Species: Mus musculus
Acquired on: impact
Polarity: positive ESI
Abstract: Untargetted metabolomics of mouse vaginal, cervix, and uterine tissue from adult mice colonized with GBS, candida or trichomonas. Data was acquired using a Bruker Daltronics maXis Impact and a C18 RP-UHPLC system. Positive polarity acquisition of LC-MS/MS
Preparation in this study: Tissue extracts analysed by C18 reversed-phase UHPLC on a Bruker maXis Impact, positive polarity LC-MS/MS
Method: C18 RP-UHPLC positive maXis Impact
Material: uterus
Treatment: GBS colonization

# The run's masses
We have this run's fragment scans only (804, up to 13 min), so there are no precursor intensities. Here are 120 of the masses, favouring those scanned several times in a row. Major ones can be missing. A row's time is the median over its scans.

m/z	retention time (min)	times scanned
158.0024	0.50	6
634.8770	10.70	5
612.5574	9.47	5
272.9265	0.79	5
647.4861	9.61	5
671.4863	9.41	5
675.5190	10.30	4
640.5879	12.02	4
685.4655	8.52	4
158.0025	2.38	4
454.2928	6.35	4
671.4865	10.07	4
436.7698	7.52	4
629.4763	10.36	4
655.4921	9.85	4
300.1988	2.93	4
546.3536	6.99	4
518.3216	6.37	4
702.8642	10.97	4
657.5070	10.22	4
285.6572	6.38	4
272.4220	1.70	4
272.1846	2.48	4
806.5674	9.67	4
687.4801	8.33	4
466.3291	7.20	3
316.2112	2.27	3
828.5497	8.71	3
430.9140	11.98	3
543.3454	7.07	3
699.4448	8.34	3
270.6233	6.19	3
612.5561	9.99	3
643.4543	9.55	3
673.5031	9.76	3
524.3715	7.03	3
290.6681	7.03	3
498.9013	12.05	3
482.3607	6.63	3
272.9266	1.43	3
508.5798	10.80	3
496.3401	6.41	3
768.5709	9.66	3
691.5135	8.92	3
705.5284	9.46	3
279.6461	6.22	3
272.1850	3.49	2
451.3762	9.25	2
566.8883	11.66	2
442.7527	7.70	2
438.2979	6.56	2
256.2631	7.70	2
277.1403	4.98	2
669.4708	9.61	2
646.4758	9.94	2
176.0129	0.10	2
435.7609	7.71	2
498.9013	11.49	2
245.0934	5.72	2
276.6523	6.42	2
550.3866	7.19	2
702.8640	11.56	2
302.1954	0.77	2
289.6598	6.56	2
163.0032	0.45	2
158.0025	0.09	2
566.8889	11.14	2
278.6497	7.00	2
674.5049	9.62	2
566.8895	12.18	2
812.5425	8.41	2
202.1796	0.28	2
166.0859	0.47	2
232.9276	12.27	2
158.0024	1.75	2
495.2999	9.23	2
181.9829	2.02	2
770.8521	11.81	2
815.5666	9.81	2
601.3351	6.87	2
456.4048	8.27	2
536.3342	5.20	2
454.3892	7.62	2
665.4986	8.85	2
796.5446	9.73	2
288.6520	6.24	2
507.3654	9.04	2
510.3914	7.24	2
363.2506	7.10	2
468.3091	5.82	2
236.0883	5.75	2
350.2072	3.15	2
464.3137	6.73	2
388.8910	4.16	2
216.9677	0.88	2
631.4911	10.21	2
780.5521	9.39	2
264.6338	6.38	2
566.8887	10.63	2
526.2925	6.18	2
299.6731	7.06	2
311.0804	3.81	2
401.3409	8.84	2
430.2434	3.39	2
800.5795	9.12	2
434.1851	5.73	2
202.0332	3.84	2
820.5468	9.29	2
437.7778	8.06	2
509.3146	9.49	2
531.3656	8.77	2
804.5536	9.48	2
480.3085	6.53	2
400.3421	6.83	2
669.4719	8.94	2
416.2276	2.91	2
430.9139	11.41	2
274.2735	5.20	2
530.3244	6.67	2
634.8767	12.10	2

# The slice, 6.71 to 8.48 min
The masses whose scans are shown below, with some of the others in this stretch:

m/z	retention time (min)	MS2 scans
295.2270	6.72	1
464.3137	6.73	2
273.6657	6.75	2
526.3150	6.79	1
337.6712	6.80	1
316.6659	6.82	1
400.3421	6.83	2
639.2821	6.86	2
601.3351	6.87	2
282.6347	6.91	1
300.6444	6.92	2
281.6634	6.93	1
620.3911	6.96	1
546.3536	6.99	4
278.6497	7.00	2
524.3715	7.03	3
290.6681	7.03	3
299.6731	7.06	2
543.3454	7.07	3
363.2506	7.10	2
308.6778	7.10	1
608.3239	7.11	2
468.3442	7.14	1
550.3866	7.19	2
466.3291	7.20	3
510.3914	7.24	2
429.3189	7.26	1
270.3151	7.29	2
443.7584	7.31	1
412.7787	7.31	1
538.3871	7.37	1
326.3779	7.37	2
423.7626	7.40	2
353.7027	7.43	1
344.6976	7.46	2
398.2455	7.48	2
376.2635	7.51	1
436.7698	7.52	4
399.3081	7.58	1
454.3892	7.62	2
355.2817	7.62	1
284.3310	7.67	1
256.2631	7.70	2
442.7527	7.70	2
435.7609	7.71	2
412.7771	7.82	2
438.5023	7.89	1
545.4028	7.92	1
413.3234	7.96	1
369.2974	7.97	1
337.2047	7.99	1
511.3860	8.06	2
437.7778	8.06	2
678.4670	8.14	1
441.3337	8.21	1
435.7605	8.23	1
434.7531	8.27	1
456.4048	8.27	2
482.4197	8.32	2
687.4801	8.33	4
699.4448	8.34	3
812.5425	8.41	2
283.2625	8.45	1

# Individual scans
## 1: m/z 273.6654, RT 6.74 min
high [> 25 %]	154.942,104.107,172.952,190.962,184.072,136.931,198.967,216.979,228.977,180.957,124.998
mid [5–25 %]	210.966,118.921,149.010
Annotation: Reads as inorganic or metal-containing ion. (p = 0.80)

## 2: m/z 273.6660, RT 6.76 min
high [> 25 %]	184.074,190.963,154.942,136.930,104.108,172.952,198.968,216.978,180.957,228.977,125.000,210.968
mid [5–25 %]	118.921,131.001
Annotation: Reads as inorganic or metal-containing ion. (p = 0.80)

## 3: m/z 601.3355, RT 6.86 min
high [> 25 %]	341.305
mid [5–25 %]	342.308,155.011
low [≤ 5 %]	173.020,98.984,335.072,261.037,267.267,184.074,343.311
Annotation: Probably LPI 18:0, C27H53O12P, as [M+H]+. (p = 0.78).
Assigned peaks:
  155.011: C3H8O5P+
  341.305: C21H41O3+

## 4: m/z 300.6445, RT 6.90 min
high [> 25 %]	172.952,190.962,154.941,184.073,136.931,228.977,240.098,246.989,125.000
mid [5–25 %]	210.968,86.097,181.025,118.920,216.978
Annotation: Reads as inorganic or metal-containing ion. (p = 0.80)

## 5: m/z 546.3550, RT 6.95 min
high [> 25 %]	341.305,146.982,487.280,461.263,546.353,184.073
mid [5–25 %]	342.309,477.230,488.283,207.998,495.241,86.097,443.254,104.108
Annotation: Probably LPC 18:0, C26H54NO7P, as [M+Na]+. (p = 0.77).
Assigned peaks:
  86.097: C5H12N+
  104.108: C5H14NO+
  146.982: C2H5NaO4P+
  207.998: C3H8NNaO6P+
  341.305: C21H41O3+
  443.254: C21H41NaO6P+ (loss of C5H13NO)
  461.263: C21H43NaO7P+ (loss of C5H11N)
  487.280: C23H45NaO7P+ (loss of C3H9N)
  546.353: precursor

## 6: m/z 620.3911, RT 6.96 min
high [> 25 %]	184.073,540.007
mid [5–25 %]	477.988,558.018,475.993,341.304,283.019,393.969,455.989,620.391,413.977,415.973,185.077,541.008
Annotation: Ion formula probably C31H59NO9P+.
Assigned peaks:
  184.073: C5H15NO4P+
  341.304: C21H41O3+
  620.391: precursor

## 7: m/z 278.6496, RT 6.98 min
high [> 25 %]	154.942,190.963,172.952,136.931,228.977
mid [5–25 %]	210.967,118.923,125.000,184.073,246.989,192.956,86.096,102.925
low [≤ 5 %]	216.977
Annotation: Reads as inorganic or metal-containing ion. (p = 0.80)

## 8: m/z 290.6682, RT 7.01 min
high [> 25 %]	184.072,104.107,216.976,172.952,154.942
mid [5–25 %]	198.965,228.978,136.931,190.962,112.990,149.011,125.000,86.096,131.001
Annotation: Unknown.

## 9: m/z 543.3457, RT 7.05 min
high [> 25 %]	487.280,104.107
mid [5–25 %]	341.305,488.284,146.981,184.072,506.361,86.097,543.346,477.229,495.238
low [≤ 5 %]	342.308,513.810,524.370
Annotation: No annotation.

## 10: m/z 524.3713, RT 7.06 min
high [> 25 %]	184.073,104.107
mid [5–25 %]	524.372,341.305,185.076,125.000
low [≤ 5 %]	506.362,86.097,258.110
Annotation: Elutes with scan 5, and the two masses fit one molecule, C26H54NO7P, as [M+Na]+ there and [M+H]+ here. lysophosphatidylcholine; LPC 18:0; C26H54NO7P; [M+H]+.
Assigned peaks:
  86.097: C5H12N+
  104.107: C5H14NO+
  125.000: C2H6O4P+
  184.073: C5H15NO4P+
  341.305: C21H41O3+ (loss of C5H14NO4P)
  506.362: C26H53NO6P+ (loss of H2O)
  524.372: precursor

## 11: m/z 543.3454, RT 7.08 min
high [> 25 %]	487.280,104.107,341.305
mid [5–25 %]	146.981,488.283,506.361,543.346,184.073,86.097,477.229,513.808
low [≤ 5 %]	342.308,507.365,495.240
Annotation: Not annotated.

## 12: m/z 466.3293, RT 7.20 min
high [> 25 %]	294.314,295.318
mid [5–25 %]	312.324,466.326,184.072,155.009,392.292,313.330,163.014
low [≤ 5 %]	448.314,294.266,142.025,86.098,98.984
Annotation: Probably LPE O-18:1, C23H48NO6P, as [M+H]+. A better scan would help confirm this. (p = 0.84).
Assigned peaks:
  184.072: C5H15NO4P+
  294.314: C20H40N+ (loss of C3H9O6P)
  312.324: C20H42NO+ (loss of C3H7O5P)
  392.292: C20H43NO4P+ (loss of C3H6O2)
  466.326: precursor

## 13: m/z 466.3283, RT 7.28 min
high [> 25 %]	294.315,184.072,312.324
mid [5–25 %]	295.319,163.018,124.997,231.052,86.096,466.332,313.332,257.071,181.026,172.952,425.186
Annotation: Probably LPE O-18:1, C23H48NO6P, as [M+H]+. (p = 0.76).
Assigned peaks:
  86.096: C5H12N+
  181.026: C5H10O5P+
  184.072: C5H15NO4P+
  294.315: C20H40N+ (loss of C3H9O6P)
  312.324: C20H42NO+ (loss of C3H7O5P)
  466.332: precursor

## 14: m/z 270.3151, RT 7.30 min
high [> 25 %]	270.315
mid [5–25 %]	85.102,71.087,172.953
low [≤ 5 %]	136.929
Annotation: The ion is C18H40N+. A better scan would help confirm this.

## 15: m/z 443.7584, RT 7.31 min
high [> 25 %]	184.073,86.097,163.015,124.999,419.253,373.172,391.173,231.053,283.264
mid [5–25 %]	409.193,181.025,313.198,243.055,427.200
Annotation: No confident match or formula.

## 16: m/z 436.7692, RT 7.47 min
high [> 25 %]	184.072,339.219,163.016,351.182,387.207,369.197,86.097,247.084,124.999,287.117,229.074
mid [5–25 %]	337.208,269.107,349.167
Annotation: No annotation.

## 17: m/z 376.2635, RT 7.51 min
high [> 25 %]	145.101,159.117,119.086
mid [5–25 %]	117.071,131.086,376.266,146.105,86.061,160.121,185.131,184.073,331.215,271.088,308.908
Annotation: The ion is C26H34NO+. A better scan would help confirm this. (p = 0.91).
Assigned peaks:
  119.086: C9H11+
  131.086: C10H11+
  145.101: C11H13+
  159.117: C12H15+
  376.266: precursor

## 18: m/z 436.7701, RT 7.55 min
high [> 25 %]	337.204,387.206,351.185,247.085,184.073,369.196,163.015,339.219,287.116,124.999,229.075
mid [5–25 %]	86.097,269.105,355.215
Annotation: Unknown.

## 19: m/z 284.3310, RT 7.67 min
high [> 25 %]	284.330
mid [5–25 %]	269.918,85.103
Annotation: Ion formula probably C19H42N+. A better scan would help confirm this.

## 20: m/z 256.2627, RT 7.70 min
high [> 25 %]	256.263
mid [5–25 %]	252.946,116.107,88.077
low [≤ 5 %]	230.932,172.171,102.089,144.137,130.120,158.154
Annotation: The ion is C16H34NO+. A better scan would help confirm this.

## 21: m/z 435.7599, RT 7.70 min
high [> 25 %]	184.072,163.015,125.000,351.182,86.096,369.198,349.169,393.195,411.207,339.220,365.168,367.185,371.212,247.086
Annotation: No confident match or formula.

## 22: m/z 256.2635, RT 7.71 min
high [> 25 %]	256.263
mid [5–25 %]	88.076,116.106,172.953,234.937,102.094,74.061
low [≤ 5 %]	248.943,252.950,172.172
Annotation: The ion is C16H34NO+. A better scan would help confirm this.

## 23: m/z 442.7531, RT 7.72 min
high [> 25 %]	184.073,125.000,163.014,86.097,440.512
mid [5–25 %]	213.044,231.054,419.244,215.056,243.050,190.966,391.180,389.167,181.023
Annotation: No confident match or formula.

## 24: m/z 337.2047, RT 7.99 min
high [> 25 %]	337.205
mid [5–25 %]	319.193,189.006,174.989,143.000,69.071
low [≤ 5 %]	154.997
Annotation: C19H30ClN2O+; most likely C19H29ClN2O as [M+H]+. No structure assigned. A better scan would help confirm this. (p = 0.73).
Structure candidates for C19H29ClN2O [M+H]+, most likely first:
  CN1CCN(CC(c2cccc(Cl)c2)C2(O)CCCCC2)CC1: 0.37
  none of these: 0.63
Assigned peaks:
  143.000: C5H4ClN2O+ (loss of C14H26)
  319.193: C19H28ClN2+ (loss of H2O)
  337.205: precursor

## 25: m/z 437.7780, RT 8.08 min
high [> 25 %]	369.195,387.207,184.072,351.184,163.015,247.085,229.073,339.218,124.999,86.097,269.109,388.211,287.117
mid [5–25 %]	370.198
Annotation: Unassigned.

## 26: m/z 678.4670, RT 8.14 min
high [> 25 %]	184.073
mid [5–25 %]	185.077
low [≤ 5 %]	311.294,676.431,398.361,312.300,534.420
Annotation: C35H69NO9P+; most likely C35H68NO9P as [M+H]+. No structure assigned. (p = 0.78).
Assigned peaks:
  184.073: C5H15NO4P+

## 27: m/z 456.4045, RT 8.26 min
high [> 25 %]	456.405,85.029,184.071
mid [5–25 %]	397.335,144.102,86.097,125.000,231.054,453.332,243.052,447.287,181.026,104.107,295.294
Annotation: The ion is C27H54NO4+. A better scan would help confirm this. (p = 0.96).
Assigned peaks:
  85.029: C4H5O2+
  104.107: C5H14NO+
  144.102: C7H14NO2+
  456.405: precursor

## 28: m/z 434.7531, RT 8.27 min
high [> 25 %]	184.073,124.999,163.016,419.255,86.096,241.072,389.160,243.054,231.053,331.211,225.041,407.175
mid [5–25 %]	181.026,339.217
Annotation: No confident match or formula.

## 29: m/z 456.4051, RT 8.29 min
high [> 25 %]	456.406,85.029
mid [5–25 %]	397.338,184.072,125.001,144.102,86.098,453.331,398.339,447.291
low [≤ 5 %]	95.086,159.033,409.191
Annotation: The ion is C27H54NO4+. A better scan would help confirm this.

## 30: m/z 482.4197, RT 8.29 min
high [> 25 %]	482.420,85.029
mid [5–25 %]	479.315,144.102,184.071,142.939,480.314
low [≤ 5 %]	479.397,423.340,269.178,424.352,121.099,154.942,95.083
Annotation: The ion is C29H56NO4+. (p = 0.95). Likely class: Fatty Acyls. A better scan would help confirm this.
Assigned peaks:
  85.029: C4H5O2+
  144.102: C7H14NO2+
  482.420: precursor

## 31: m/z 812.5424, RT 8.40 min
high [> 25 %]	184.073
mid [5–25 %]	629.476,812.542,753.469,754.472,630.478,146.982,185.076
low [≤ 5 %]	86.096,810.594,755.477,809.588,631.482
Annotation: Ion formula probably C42H80NNaO10P+. (p = 0.62).
Assigned peaks:
  146.982: C2H5NaO4P+
  753.469: C39H71NaO10P+ (loss of C3H9N)
  812.542: precursor

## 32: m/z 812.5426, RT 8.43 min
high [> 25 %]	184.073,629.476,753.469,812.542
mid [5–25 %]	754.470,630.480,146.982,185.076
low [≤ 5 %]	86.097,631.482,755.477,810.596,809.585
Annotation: Ion formula probably C42H80NNaO10P+. (p = 0.62).
Assigned peaks:
  146.982: C2H5NaO4P+
  753.469: C39H71NaO10P+ (loss of C3H9N)
  812.542: precursor

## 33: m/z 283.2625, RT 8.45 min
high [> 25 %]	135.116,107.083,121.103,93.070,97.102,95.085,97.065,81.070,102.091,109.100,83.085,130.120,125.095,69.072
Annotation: C18H35O2+; most likely C18H34O2 as [M+H]+. No structure assigned. (p = 0.84).
Assigned peaks:
  81.070: C6H9+
  83.085: C6H11+
  93.070: C7H9+
  95.085: C7H11+ (loss of C11H24O2)
  97.065: C6H9O+ (loss of C12H26O)
  97.102: C7H13+ (loss of C11H22O2)
  109.100: C8H13+ (loss of C10H22O2)
  125.095: C8H13O+ (loss of C10H22O)
  135.116: C10H15+

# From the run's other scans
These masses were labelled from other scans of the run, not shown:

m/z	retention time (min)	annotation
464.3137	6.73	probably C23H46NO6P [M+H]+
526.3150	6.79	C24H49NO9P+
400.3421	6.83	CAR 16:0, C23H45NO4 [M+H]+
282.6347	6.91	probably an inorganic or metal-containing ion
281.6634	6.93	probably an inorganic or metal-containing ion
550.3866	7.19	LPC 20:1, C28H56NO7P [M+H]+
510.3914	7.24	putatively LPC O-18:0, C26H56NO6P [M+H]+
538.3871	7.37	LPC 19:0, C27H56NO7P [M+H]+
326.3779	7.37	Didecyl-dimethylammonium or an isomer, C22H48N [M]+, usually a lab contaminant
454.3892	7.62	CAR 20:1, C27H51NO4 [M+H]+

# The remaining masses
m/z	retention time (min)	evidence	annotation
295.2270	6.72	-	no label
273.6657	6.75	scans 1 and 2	probably an inorganic or metal-containing ion
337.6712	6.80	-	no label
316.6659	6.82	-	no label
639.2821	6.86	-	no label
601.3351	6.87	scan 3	likely LPI 18:0, C27H53O12P [M+H]+
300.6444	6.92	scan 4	probably an inorganic or metal-containing ion
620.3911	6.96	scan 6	tentatively C31H59NO9P+
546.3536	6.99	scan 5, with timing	probably [M+Na]+ of the molecule that gives 524.3715 (LPC 18:0)
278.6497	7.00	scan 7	probably an inorganic or metal-containing ion
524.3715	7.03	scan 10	LPC 18:0, C26H54NO7P [M+H]+
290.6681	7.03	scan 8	no label
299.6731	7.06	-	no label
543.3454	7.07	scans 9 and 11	no label
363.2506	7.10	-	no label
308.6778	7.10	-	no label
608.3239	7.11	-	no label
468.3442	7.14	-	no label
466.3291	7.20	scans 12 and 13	likely LPE O-18:1, C23H48NO6P [M+H]+
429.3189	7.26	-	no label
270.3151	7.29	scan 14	probably C18H40N+
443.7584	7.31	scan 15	no label
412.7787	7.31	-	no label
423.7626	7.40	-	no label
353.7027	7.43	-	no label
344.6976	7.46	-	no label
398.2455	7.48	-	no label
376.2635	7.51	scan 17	probably C26H34NO+
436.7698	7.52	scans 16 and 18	no label
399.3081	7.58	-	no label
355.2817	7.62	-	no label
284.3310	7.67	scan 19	tentatively C19H42N+
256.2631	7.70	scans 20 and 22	probably C16H34NO+
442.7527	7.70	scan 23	no label
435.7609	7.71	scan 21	no label
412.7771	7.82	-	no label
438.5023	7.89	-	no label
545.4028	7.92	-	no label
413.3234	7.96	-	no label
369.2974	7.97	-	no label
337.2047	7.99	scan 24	probably C19H29ClN2O [M+H]+
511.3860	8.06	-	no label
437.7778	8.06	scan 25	no label
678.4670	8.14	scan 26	probably C35H68NO9P [M+H]+
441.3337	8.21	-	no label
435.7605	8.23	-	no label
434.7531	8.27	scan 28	no label
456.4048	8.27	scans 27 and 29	probably C27H54NO4+
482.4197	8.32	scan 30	probably C29H56NO4+
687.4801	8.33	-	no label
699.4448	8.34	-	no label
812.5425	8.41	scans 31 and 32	tentatively C42H80NNaO10P+
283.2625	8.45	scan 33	probably C18H34O2 [M+H]+

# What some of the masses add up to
- At 7.03 min, 2 masses probably come from one molecule, LPC 18:0 (C26H54NO7P): 524.3715 [M+H]+ and 546.3536 [M+Na]+.